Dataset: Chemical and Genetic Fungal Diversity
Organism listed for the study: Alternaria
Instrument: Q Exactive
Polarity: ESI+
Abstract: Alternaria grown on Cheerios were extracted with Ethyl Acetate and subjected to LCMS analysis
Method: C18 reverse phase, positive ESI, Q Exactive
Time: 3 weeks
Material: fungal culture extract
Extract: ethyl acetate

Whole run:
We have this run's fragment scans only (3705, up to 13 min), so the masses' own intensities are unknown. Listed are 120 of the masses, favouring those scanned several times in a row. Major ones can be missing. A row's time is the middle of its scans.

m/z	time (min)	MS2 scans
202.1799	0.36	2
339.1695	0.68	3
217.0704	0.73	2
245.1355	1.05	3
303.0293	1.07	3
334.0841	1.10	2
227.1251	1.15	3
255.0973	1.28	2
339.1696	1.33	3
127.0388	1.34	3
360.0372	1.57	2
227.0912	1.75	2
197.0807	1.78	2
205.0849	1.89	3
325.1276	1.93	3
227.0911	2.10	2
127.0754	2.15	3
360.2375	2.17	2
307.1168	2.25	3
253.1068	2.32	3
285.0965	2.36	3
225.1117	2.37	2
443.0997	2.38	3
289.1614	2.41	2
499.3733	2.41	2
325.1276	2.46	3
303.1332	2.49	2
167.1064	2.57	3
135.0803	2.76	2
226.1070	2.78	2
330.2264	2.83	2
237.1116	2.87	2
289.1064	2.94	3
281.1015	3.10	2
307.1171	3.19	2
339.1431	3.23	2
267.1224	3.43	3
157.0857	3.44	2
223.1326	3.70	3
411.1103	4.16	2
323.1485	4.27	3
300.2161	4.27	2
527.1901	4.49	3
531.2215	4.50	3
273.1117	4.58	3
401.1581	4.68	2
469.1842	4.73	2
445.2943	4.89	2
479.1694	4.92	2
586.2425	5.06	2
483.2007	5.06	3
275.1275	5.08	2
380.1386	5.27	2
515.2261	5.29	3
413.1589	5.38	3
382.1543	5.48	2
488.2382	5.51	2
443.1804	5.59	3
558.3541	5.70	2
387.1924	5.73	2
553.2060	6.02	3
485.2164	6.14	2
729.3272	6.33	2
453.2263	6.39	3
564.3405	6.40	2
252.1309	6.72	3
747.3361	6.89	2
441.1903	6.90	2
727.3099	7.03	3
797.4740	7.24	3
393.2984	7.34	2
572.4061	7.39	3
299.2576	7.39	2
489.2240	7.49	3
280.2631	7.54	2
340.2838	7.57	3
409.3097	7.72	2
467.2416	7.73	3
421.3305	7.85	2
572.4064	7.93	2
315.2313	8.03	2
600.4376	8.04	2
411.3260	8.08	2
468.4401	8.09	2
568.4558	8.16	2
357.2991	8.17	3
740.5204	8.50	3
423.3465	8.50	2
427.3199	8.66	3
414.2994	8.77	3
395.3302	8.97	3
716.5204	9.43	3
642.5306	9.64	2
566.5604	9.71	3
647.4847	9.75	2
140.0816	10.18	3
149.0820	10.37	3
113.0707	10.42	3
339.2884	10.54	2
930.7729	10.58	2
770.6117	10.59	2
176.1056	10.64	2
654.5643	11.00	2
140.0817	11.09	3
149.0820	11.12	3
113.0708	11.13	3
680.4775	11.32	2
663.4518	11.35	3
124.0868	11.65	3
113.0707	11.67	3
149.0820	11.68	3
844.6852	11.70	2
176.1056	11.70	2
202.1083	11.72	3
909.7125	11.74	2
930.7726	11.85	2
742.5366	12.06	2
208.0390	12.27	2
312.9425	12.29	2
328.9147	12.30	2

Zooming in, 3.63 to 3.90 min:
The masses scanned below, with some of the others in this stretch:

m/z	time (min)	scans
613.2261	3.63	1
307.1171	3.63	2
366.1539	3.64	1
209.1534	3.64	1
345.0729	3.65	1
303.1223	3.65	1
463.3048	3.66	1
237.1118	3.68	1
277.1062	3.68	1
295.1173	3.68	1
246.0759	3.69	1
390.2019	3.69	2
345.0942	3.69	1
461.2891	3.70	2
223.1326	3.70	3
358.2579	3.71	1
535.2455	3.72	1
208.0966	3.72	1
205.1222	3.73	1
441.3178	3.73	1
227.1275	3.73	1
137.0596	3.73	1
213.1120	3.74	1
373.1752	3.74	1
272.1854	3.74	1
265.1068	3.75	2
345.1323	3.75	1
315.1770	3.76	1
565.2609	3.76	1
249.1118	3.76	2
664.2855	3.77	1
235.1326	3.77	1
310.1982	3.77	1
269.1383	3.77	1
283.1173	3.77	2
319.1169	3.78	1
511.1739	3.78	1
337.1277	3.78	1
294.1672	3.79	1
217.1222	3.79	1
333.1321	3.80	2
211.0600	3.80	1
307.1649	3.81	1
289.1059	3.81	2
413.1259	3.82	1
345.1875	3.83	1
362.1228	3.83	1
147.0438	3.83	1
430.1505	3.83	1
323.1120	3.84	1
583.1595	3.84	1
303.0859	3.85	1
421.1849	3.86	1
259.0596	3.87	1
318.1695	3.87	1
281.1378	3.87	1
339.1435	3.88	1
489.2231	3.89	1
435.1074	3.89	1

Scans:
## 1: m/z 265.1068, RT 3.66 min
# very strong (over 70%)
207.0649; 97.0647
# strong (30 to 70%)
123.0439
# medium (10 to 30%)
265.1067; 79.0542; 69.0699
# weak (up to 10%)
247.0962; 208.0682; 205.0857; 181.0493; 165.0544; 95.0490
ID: Composition C14H17O5+; not identified further.
Annotated peaks: m/z 69.0699 C5H9+; m/z 79.0542 C6H7+; m/z 95.0490 C6H7O+; m/z 97.0647 C6H9O+; m/z 123.0439 C7H7O2+; m/z 165.0544 C9H9O3+; m/z 181.0493 C9H9O4+; m/z 205.0857 C12H13O3+; m/z 207.0649 C11H11O4+; m/z 247.0962 C14H15O4+; m/z 265.1067 C14H17O5+ precursor

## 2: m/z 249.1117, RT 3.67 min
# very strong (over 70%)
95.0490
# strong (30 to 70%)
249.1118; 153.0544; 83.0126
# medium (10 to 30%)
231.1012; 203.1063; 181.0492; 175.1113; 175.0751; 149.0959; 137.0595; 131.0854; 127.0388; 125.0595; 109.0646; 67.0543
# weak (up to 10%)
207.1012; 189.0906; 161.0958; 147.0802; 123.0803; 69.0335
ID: Composition C14H17O4+; not identified further. A better scan would help confirm this.
Annotated peaks: m/z 67.0543 C5H7+; m/z 69.0335 C4H5O+; m/z 83.0126 C4H3O2+; m/z 95.0490 C6H7O+; m/z 109.0646 C7H9O+; m/z 123.0803 C8H11O+; m/z 125.0595 C7H9O2+; m/z 127.0388 C6H7O3+; m/z 131.0854 C10H11+; m/z 137.0595 C8H9O2+; m/z 147.0802 C10H11O+; m/z 149.0959 C10H13O+; m/z 153.0544 C8H9O3+; m/z 161.0958 C11H13O+; m/z 175.0751 C11H11O2+; m/z 175.1113 C12H15O+; m/z 181.0492 C9H9O4+; m/z 189.0906 C12H13O2+; m/z 203.1063 C13H15O2+; m/z 207.1012 C12H15O3+; m/z 231.1012 C14H15O3+; m/z 249.1118 C14H17O4+ precursor

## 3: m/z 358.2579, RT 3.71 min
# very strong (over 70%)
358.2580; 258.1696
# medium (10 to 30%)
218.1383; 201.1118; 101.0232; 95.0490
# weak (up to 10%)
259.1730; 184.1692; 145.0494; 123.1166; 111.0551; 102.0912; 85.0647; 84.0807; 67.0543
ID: Ion C19H36NO5+, likely [M+H]+ of C19H35NO5; structure open.
Candidates for C19H35NO5 [M+H]+, with the chance of each: CCCCOC(=O)CCC(=O)OCCN1C(C)(C)CC(O)CC1(C)C (in silico) 20%; CC(C)COC(=O)CCC(=O)OCCN1C(C)(C)CC(O)CC1(C)C (in silico) 3%; none of these 77%
Annotated peaks: m/z 67.0543 C5H7+; m/z 84.0807 C5H10N+; m/z 85.0647 C5H9O+; m/z 95.0490 C6H7O+; m/z 101.0232 C4H5O3+; m/z 102.0912 C5H12NO+; m/z 123.1166 C9H15+; m/z 145.0494 C6H9O4+; m/z 184.1692 C11H22NO+; m/z 201.1118 C10H17O4+; m/z 218.1383 C10H20NO4+; m/z 258.1696 C13H24NO4+; m/z 358.2580 C19H36NO5+ precursor

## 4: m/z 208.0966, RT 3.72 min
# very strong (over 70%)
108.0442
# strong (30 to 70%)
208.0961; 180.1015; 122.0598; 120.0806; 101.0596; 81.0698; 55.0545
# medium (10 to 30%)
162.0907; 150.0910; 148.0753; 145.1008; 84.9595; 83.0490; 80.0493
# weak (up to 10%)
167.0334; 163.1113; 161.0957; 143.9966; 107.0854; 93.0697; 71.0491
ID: Composition C11H14NO3+; not identified further.
Candidates, with the chance of each: 5-[2-formyl-5-(hydroxymethyl)pyrrol-1-yl]pentanoic acid, O=Cc1ccc(CO)n1CCCCC(=O)O as [M+H-H2O]+ (in silico) 6%; CC(C)C1C(=O)OCc2ccc(C=O)n21 as [M+H]+ 6%; CC(CC(=O)O)Cn1c(C=O)ccc1CO as [M+H-H2O]+ (in silico) 3%; none of these 85%
Annotated peaks: m/z 55.0545 C4H7+; m/z 71.0491 C4H7O+; m/z 80.0493 C5H6N+; m/z 81.0698 C6H9+; m/z 83.0490 C5H7O+; m/z 93.0697 C7H9+; m/z 101.0596 C5H9O2+; m/z 107.0854 C8H11+; m/z 108.0442 C6H6NO+; m/z 120.0806 C8H10N+; m/z 122.0598 C7H8NO+; m/z 148.0753 C9H10NO+; m/z 150.0910 C9H12NO+; m/z 162.0907 C10H12NO+; m/z 180.1015 C10H14NO2+; m/z 208.0961 C11H14NO3+ precursor

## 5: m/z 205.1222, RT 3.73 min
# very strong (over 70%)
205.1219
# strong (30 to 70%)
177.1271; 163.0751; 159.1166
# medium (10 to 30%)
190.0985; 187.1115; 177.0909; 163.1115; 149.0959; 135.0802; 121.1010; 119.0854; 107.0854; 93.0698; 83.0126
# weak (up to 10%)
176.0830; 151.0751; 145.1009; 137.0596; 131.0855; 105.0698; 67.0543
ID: Composition C13H17O2+; not identified further.
Annotated peaks: m/z 67.0543 C5H7+; m/z 83.0126 C4H3O2+; m/z 93.0698 C7H9+; m/z 105.0698 C8H9+; m/z 107.0854 C8H11+; m/z 119.0854 C9H11+; m/z 121.1010 C9H13+; m/z 131.0855 C10H11+; m/z 135.0802 C9H11O+; m/z 137.0596 C8H9O2+; m/z 145.1009 C11H13+; m/z 149.0959 C10H13O+; m/z 151.0751 C9H11O2+; m/z 159.1166 C12H15+; m/z 163.0751 C10H11O2+; m/z 163.1115 C11H15O+; m/z 176.0830 C11H12O2+•; m/z 177.0909 C11H13O2+; m/z 177.1271 C12H17O+; m/z 187.1115 C13H15O+; m/z 190.0985 C12H14O2+•; m/z 205.1219 C13H17O2+ precursor

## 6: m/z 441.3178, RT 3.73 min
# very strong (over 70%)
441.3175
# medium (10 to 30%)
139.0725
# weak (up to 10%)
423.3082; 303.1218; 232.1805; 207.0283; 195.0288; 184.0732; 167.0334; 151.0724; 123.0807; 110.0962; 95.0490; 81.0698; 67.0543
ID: Tentative formulas, best first: C23H46NaO6+, score 0.25. Fragments with one fitting formula: 95.0490 C6H7O+, 81.0698 C6H9+.

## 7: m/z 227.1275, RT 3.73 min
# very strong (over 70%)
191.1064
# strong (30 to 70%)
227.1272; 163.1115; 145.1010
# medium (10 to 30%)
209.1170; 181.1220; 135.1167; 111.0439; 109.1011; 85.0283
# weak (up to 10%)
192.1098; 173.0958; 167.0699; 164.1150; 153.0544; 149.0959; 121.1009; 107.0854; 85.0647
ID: Composition C12H19O4+; not identified further.
Annotated peaks: m/z 85.0283 C4H5O2+; m/z 85.0647 C5H9O+; m/z 107.0854 C8H11+; m/z 109.1011 C8H13+; m/z 111.0439 C6H7O2+; m/z 121.1009 C9H13+; m/z 135.1167 C10H15+; m/z 145.1010 C11H13+; m/z 149.0959 C10H13O+; m/z 153.0544 C8H9O3+; m/z 163.1115 C11H15O+; m/z 167.0699 C9H11O3+; m/z 173.0958 C12H13O+; m/z 181.1220 C11H17O2+; m/z 191.1064 C12H15O2+; m/z 209.1170 C12H17O3+; m/z 227.1272 C12H19O4+ precursor

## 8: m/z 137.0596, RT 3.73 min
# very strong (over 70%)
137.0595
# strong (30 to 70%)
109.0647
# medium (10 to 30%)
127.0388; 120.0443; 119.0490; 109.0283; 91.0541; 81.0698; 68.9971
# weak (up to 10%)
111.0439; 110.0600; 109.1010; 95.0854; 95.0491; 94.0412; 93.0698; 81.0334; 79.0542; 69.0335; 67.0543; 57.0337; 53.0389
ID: Composition C8H9O2+; not identified further.
Annotated peaks: m/z 53.0389 C4H5+; m/z 57.0337 C3H5O+; m/z 67.0543 C5H7+; m/z 68.9971 C3HO2+; m/z 69.0335 C4H5O+; m/z 79.0542 C6H7+; m/z 81.0334 C5H5O+; m/z 81.0698 C6H9+; m/z 91.0541 C7H7+; m/z 93.0698 C7H9+; m/z 95.0491 C6H7O+; m/z 109.0283 C6H5O2+; m/z 109.0647 C7H9O+; m/z 111.0439 C6H7O2+; m/z 119.0490 C8H7O+; m/z 137.0595 C8H9O2+ precursor

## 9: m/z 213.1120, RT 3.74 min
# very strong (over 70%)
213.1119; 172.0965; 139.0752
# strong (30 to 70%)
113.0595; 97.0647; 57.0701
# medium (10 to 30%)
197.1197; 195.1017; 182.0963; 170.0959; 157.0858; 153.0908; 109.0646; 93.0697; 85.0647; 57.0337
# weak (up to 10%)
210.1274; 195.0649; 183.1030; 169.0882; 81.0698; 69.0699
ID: Composition C11H17O4+; not identified further.
Candidates for C11H16O4 [M+H]+, with the chance of each: 3,9-Diethylidene-2,4,8,10-tetraoxaspiro(5.5)undecane, CC=C1OCC2(CO1)COC(=CC)OC2 20%; none of these 80%
Annotated peaks: m/z 57.0337 C3H5O+; m/z 57.0701 C4H9+; m/z 69.0699 C5H9+; m/z 81.0698 C6H9+; m/z 85.0647 C5H9O+; m/z 93.0697 C7H9+; m/z 97.0647 C6H9O+; m/z 109.0646 C7H9O+; m/z 113.0595 C6H9O2+; m/z 139.0752 C8H11O2+; m/z 153.0908 C9H13O2+; m/z 157.0858 C8H13O3+; m/z 195.1017 C11H15O3+; m/z 213.1119 C11H17O4+ precursor

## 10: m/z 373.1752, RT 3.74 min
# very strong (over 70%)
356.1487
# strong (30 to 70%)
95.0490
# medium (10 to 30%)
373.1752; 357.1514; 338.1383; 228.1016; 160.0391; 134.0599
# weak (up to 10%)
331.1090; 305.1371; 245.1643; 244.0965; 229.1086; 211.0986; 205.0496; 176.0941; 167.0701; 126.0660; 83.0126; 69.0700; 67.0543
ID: Composition C20H25N2O5+; not identified further.
Annotated peaks: m/z 67.0543 C5H7+; m/z 69.0700 C5H9+; m/z 83.0126 C4H3O2+; m/z 95.0490 C6H7O+; m/z 134.0599 C8H8NO+; m/z 160.0391 C9H6NO2+; m/z 167.0701 C9H11O3+; m/z 205.0496 C11H9O4+; m/z 228.1016 C14H14NO2+; m/z 244.0965 C14H14NO3+; m/z 245.1643 C15H21N2O+; m/z 305.1371 C17H21O5+; m/z 338.1383 C20H20NO4+; m/z 356.1487 C20H22NO5+; m/z 373.1752 C20H25N2O5+ precursor

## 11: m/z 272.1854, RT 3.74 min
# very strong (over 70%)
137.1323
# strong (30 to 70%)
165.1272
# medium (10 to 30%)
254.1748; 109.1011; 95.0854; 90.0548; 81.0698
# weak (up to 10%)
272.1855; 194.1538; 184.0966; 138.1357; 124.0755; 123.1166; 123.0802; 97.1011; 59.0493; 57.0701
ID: Composition C14H26NO4+; not identified further.
Annotated peaks: m/z 57.0701 C4H9+; m/z 59.0493 C3H7O+; m/z 81.0698 C6H9+; m/z 90.0548 C3H8NO2+; m/z 95.0854 C7H11+; m/z 97.1011 C7H13+; m/z 109.1011 C8H13+; m/z 123.0802 C8H11O+; m/z 123.1166 C9H15+; m/z 124.0755 C7H10NO+; m/z 137.1323 C10H17+; m/z 165.1272 C11H17O+; m/z 184.0966 C9H14NO3+; m/z 194.1538 C12H20NO+; m/z 254.1748 C14H24NO3+; m/z 272.1855 C14H26NO4+ precursor

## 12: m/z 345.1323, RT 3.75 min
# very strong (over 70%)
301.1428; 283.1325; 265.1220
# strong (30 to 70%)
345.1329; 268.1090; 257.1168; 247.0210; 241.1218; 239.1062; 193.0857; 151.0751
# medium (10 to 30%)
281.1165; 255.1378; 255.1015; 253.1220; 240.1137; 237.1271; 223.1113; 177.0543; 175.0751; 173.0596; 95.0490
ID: Composition C19H21O6+; not identified further.
Annotated peaks: m/z 95.0490 C6H7O+; m/z 151.0751 C9H11O2+; m/z 173.0596 C11H9O2+; m/z 175.0751 C11H11O2+; m/z 177.0543 C10H9O3+; m/z 193.0857 C11H13O3+; m/z 223.1113 C16H15O+; m/z 237.1271 C17H17O+; m/z 239.1062 C16H15O2+; m/z 240.1137 C16H16O2+•; m/z 241.1218 C16H17O2+; m/z 253.1220 C17H17O2+; m/z 255.1015 C16H15O3+; m/z 255.1378 C17H19O2+; m/z 257.1168 C16H17O3+; m/z 265.1220 C18H17O2+; m/z 268.1090 C17H16O3+•; m/z 281.1165 C18H17O3+; m/z 283.1325 C18H19O3+; m/z 301.1428 C18H21O4+; m/z 345.1329 C19H21O6+ precursor

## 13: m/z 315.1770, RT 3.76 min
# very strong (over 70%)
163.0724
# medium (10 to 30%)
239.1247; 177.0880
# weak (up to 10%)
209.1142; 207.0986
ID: Composition C12H23N6O4+; not identified further. Another ion of the same compound would help confirm this.
Annotated peaks: m/z 163.0724 C6H7N6+; m/z 209.1142 C8H13N6O+; m/z 239.1247 C9H15N6O2+

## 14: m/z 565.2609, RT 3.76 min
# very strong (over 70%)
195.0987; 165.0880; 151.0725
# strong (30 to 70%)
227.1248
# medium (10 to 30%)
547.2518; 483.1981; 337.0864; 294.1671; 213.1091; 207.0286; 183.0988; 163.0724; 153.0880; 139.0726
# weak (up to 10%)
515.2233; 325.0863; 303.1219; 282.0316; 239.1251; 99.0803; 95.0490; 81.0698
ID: Tentative formulas, best first: C27H42NaO11+, score 0.53. Top candidate: [M+Na]+ of C27H42O11. If C27H42NaO11+: fragments: 547.2518 C27H40NaO10+, 303.1219 C17H19O5+, 239.1251 C11H20NaO4+, 227.1248 C10H20NaO4+, 213.1091 C9H18NaO4+, 207.0286 C10H7O5+, 195.0987 C9H16NaO3+, 183.0988 C8H16NaO3+, 165.0880 C8H14NaO2+, 163.0724 C8H12NaO2+, 153.0880 C7H14NaO2+, 151.0725 C7H12NaO2+, 139.0726 C6H12NaO2+, 99.0803 C6H11O+, 95.0490 C6H7O+, 81.0698 C6H9+. Mass differences fit H2O to 547.2518.

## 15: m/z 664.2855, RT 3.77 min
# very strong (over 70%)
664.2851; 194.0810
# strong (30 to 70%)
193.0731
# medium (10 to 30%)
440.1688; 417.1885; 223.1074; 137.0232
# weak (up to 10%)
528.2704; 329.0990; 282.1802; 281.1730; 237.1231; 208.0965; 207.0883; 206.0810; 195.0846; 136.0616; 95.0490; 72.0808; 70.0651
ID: Tentative formulas, best first: C35H42N3O10+, score 0.45. Fragments with one fitting formula: 136.0616 C5H6N5+, 95.0490 C6H7O+.

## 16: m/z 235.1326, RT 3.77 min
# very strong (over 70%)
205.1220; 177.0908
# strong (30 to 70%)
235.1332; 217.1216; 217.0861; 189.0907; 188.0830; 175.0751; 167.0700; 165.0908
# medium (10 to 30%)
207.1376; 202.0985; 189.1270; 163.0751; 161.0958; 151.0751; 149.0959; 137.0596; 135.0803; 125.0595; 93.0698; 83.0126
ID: Composition C14H19O3+; not identified further. Possibly formed in the source.
Annotated peaks: m/z 83.0126 C4H3O2+; m/z 93.0698 C7H9+; m/z 125.0595 C7H9O2+; m/z 135.0803 C9H11O+; m/z 137.0596 C8H9O2+; m/z 149.0959 C10H13O+; m/z 151.0751 C9H11O2+; m/z 161.0958 C11H13O+; m/z 163.0751 C10H11O2+; m/z 165.0908 C10H13O2+; m/z 167.0700 C9H11O3+; m/z 175.0751 C11H11O2+; m/z 177.0908 C11H13O2+; m/z 188.0830 C12H12O2+•; m/z 189.0907 C12H13O2+; m/z 189.1270 C13H17O+; m/z 202.0985 C13H14O2+•; m/z 205.1220 C13H17O2+; m/z 207.1376 C13H19O2+; m/z 217.1216 C14H17O2+; m/z 235.1332 C14H19O3+ precursor

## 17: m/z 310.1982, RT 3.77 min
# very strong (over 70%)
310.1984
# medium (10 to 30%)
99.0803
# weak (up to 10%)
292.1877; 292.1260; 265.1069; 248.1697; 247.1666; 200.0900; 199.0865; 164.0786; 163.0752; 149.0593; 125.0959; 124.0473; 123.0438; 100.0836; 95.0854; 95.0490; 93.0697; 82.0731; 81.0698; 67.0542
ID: Mass differences fit H2O to 292.1877. Fragments with one fitting formula: 125.0959 C8H13O+, 99.0803 C6H11O+, 95.0854 C7H11+, 95.0490 C6H7O+, 93.0697 C7H9+, 81.0698 C6H9+, 67.0542 C5H7+.

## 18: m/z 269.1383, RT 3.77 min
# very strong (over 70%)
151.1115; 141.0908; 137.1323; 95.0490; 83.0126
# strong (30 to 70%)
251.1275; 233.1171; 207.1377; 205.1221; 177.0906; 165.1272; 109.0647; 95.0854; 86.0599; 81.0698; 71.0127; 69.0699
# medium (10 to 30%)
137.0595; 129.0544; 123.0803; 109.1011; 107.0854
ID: Ion C14H21O5+, likely [M+H]+ of C14H20O5; structure open.
Annotated peaks: m/z 69.0699 C5H9+; m/z 71.0127 C3H3O2+; m/z 81.0698 C6H9+; m/z 83.0126 C4H3O2+; m/z 95.0490 C6H7O+; m/z 95.0854 C7H11+; m/z 107.0854 C8H11+; m/z 109.0647 C7H9O+; m/z 109.1011 C8H13+; m/z 123.0803 C8H11O+; m/z 129.0544 C6H9O3+; m/z 137.0595 C8H9O2+; m/z 137.1323 C10H17+; m/z 141.0908 C8H13O2+; m/z 151.1115 C10H15O+; m/z 165.1272 C11H17O+; m/z 177.0906 C11H13O2+; m/z 205.1221 C13H17O2+; m/z 207.1377 C13H19O2+; m/z 233.1171 C14H17O3+; m/z 251.1275 C14H19O4+

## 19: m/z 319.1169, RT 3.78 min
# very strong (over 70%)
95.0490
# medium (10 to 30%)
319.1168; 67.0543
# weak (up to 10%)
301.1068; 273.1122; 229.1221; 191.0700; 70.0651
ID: Composition C17H19O6+; not identified further.
Annotated peaks: m/z 67.0543 C5H7+; m/z 95.0490 C6H7O+; m/z 191.0700 C11H11O3+; m/z 229.1221 C15H17O2+; m/z 273.1122 C16H17O4+; m/z 301.1068 C17H17O5+; m/z 319.1168 C17H19O6+ precursor

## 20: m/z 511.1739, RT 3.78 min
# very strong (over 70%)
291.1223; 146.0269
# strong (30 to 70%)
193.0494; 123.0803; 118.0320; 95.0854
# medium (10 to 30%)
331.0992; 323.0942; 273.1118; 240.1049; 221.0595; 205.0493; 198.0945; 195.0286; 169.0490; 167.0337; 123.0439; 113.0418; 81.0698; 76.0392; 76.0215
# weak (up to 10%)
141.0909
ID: Ion C23H31N2O9S+, likely [M+H]+ of C23H30N2O9S; structure open.
Candidates for C23H30N2O9S [M+H]+, with the chance of each: CC(=O)NC(CSC1CCCC(C)OC(=O)Cc2cc(O)cc(O)c2C(=O)C1)C(=O)NCC(=O)O (in silico) 22%; none of these 78%
Annotated peaks: m/z 76.0215 C2H6NS+; m/z 76.0392 C2H6NO2+; m/z 81.0698 C6H9+; m/z 95.0854 C7H11+; m/z 113.0418 C6H9S+; m/z 118.0320 C4H8NOS+; m/z 123.0439 C7H7O2+; m/z 123.0803 C8H11O+; m/z 141.0909 C8H13O2+; m/z 146.0269 C5H8NO2S+; m/z 167.0337 C8H7O4+; m/z 169.0490 C8H9O4+; m/z 193.0494 C10H9O4+; m/z 195.0286 C9H7O5+; m/z 198.0945 C10H16NOS+; m/z 205.0493 C11H9O4+; m/z 240.1049 C12H18NO2S+; m/z 291.1223 C16H19O5+; m/z 323.0942 C16H19O5S+; m/z 331.0992 C18H19O4S+

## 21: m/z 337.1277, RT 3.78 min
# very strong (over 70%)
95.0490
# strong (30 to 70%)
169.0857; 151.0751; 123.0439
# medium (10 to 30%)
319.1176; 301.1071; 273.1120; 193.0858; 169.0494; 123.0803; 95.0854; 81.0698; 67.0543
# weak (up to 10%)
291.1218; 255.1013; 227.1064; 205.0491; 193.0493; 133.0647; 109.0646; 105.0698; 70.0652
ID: Ion C17H21O7+, likely [M+H]+ of C17H20O7; structure open.
Annotated peaks: m/z 67.0543 C5H7+; m/z 81.0698 C6H9+; m/z 95.0490 C6H7O+; m/z 95.0854 C7H11+; m/z 105.0698 C8H9+; m/z 109.0646 C7H9O+; m/z 123.0439 C7H7O2+; m/z 123.0803 C8H11O+; m/z 133.0647 C9H9O+; m/z 151.0751 C9H11O2+; m/z 169.0494 C8H9O4+; m/z 169.0857 C9H13O3+; m/z 193.0493 C10H9O4+; m/z 193.0858 C11H13O3+; m/z 205.0491 C11H9O4+; m/z 227.1064 C15H15O2+; m/z 255.1013 C16H15O3+; m/z 273.1120 C16H17O4+; m/z 291.1218 C16H19O5+; m/z 301.1071 C17H17O5+; m/z 319.1176 C17H19O6+

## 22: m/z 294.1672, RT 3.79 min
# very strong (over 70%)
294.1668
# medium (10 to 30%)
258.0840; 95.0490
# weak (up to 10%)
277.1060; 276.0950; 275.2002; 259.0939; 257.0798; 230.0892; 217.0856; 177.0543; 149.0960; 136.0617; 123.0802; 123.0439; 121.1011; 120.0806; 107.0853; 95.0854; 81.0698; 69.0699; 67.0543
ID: Composition C14H25NNaO4+; not identified further. Another ion of the same compound would help confirm this.
Annotated peaks: m/z 67.0543 C5H7+; m/z 69.0699 C5H9+; m/z 81.0698 C6H9+; m/z 95.0490 C6H7O+; m/z 95.0854 C7H11+; m/z 107.0853 C8H11+; m/z 120.0806 C8H10N+; m/z 121.1011 C9H13+; m/z 123.0439 C7H7O2+; m/z 123.0802 C8H11O+; m/z 149.0960 C10H13O+; m/z 294.1668 C14H25NNaO4+ precursor

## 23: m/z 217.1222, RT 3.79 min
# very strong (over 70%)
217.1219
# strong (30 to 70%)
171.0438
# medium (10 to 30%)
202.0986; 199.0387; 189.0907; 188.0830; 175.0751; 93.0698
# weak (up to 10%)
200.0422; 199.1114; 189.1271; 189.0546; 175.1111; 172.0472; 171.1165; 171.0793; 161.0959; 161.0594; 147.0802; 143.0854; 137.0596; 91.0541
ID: Composition C14H17O2+; not identified further.
Annotated peaks: m/z 91.0541 C7H7+; m/z 93.0698 C7H9+; m/z 137.0596 C8H9O2+; m/z 143.0854 C11H11+; m/z 147.0802 C10H11O+; m/z 161.0594 C10H9O2+; m/z 161.0959 C11H13O+; m/z 171.0793 C12H11O+; m/z 171.1165 C13H15+; m/z 175.0751 C11H11O2+; m/z 175.1111 C12H15O+; m/z 188.0830 C12H12O2+•; m/z 189.0907 C12H13O2+; m/z 189.1271 C13H17O+; m/z 199.1114 C14H15O+; m/z 202.0986 C13H14O2+•; m/z 217.1219 C14H17O2+ precursor

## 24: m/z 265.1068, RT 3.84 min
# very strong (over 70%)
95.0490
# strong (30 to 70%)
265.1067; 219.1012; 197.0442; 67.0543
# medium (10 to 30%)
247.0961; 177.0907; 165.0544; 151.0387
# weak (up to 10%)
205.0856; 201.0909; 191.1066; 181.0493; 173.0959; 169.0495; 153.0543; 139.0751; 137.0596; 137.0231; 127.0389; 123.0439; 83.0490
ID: Composition C14H17O5+; not identified further.
Annotated peaks: m/z 67.0543 C5H7+; m/z 83.0490 C5H7O+; m/z 95.0490 C6H7O+; m/z 123.0439 C7H7O2+; m/z 127.0389 C6H7O3+; m/z 137.0231 C7H5O3+; m/z 137.0596 C8H9O2+; m/z 139.0751 C8H11O2+; m/z 151.0387 C8H7O3+; m/z 153.0543 C8H9O3+; m/z 165.0544 C9H9O3+; m/z 169.0495 C8H9O4+; m/z 173.0959 C12H13O+; m/z 177.0907 C11H13O2+; m/z 181.0493 C9H9O4+; m/z 191.1066 C12H15O2+; m/z 197.0442 C9H9O5+; m/z 201.0909 C13H13O2+; m/z 205.0856 C12H13O3+; m/z 219.1012 C13H15O3+; m/z 247.0961 C14H15O4+; m/z 265.1067 C14H17O5+ precursor

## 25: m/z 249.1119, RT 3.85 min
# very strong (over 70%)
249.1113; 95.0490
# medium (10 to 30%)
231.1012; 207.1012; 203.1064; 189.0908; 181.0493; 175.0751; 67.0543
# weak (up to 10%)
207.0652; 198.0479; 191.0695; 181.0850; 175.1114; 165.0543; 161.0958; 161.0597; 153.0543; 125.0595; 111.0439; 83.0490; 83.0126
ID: Composition C14H17O4+; not identified further.
Annotated peaks: m/z 67.0543 C5H7+; m/z 83.0126 C4H3O2+; m/z 83.0490 C5H7O+; m/z 95.0490 C6H7O+; m/z 111.0439 C6H7O2+; m/z 125.0595 C7H9O2+; m/z 153.0543 C8H9O3+; m/z 161.0597 C10H9O2+; m/z 161.0958 C11H13O+; m/z 165.0543 C9H9O3+; m/z 175.0751 C11H11O2+; m/z 175.1114 C12H15O+; m/z 181.0493 C9H9O4+; m/z 181.0850 C10H13O3+; m/z 189.0908 C12H13O2+; m/z 191.0695 C11H11O3+; m/z 203.1064 C13H15O2+; m/z 207.0652 C11H11O4+; m/z 207.1012 C12H15O3+; m/z 231.1012 C14H15O3+; m/z 249.1113 C14H17O4+ precursor

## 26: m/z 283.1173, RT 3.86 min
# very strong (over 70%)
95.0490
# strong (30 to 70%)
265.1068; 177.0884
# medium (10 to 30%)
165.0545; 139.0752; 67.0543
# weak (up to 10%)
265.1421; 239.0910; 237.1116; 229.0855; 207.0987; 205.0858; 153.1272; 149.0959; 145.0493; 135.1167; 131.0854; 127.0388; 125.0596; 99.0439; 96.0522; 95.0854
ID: Ion C14H19O6+, likely [M+H]+ of C14H18O6; structure open.
Annotated peaks: m/z 67.0543 C5H7+; m/z 95.0490 C6H7O+; m/z 95.0854 C7H11+; m/z 99.0439 C5H7O2+; m/z 125.0596 C7H9O2+; m/z 127.0388 C6H7O3+; m/z 131.0854 C10H11+; m/z 135.1167 C10H15+; m/z 139.0752 C8H11O2+; m/z 145.0493 C6H9O4+; m/z 149.0959 C10H13O+; m/z 153.1272 C10H17O+; m/z 165.0545 C9H9O3+; m/z 205.0858 C12H13O3+; m/z 229.0855 C14H13O3+; m/z 237.1116 C13H17O4+; m/z 239.0910 C12H15O5+; m/z 265.1068 C14H17O5+

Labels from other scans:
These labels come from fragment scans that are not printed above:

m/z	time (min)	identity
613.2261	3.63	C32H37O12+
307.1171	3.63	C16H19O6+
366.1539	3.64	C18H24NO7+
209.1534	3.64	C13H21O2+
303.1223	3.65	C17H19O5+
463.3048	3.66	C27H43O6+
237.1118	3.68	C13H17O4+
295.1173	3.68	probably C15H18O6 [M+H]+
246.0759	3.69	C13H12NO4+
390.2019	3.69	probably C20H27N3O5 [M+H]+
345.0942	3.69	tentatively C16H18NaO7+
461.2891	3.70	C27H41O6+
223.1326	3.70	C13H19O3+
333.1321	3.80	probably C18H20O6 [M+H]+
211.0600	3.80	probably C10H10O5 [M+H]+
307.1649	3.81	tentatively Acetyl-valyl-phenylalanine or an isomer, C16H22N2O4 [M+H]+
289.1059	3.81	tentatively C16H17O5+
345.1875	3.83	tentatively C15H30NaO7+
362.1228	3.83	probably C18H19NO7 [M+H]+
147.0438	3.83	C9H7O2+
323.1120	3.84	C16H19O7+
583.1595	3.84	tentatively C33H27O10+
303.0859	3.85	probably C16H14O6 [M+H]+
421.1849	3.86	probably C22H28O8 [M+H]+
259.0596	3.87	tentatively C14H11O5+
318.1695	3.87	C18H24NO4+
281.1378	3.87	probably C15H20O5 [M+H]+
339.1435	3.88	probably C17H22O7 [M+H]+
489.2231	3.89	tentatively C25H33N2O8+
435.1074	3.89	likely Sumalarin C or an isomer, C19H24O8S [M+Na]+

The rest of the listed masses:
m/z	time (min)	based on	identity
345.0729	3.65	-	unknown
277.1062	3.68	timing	probably [M+H-H2O]+ of the molecule that gives 295.1173 (C15H18O6)
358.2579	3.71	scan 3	probably C19H35NO5 [M+H]+
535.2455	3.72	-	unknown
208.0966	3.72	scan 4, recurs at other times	C11H14NO3+ (perhaps background, or a peak's tail)
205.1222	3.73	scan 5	C13H17O2+
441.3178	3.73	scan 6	unknown
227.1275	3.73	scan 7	C12H19O4+
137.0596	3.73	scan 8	C8H9O2+
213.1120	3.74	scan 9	C11H17O4+
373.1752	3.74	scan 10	C20H25N2O5+
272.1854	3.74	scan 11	C14H26NO4+
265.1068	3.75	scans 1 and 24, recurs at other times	C14H17O5+ (perhaps background, or a peak's tail)
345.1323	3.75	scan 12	C19H21O6+
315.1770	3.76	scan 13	probably C12H23N6O4+
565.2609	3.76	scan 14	unknown
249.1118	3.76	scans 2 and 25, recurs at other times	probably C14H17O4+ (perhaps background, or a peak's tail)
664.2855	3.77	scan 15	unknown
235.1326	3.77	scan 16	C14H19O3+
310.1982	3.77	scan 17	unknown
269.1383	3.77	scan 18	probably C14H20O5 [M+H]+
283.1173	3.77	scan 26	probably C14H18O6 [M+H]+
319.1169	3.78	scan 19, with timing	probably [M+H-H2O]+ of the molecule that gives 337.1277 (C17H20O7)
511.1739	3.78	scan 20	probably C23H30N2O9S [M+H]+
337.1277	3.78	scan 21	probably C17H20O7 [M+H]+
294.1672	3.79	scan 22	probably C14H25NNaO4+
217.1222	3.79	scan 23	C14H17O2+
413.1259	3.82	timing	probably [M+H]+ of the molecule that gives 435.1074 (likely Sumalarin C or an isomer)
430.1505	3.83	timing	probably [M+NH4]+ of the molecule that gives 435.1074 (likely Sumalarin C or an isomer)

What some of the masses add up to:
- At 3.68 min, 2 masses probably come from one molecule, C15H18O6: 295.1173 [M+H]+ and 277.1062 [M+H-H2O]+.
- At 3.78 min, 2 masses probably come from one molecule, C17H20O7: 337.1277 [M+H]+ and 319.1169 [M+H-H2O]+.
- At 3.89 min, 3 masses probably come from one molecule, likely Sumalarin C or an isomer (C19H24O8S): 435.1074 [M+Na]+, 413.1259 [M+H]+ and 430.1505 [M+NH4]+.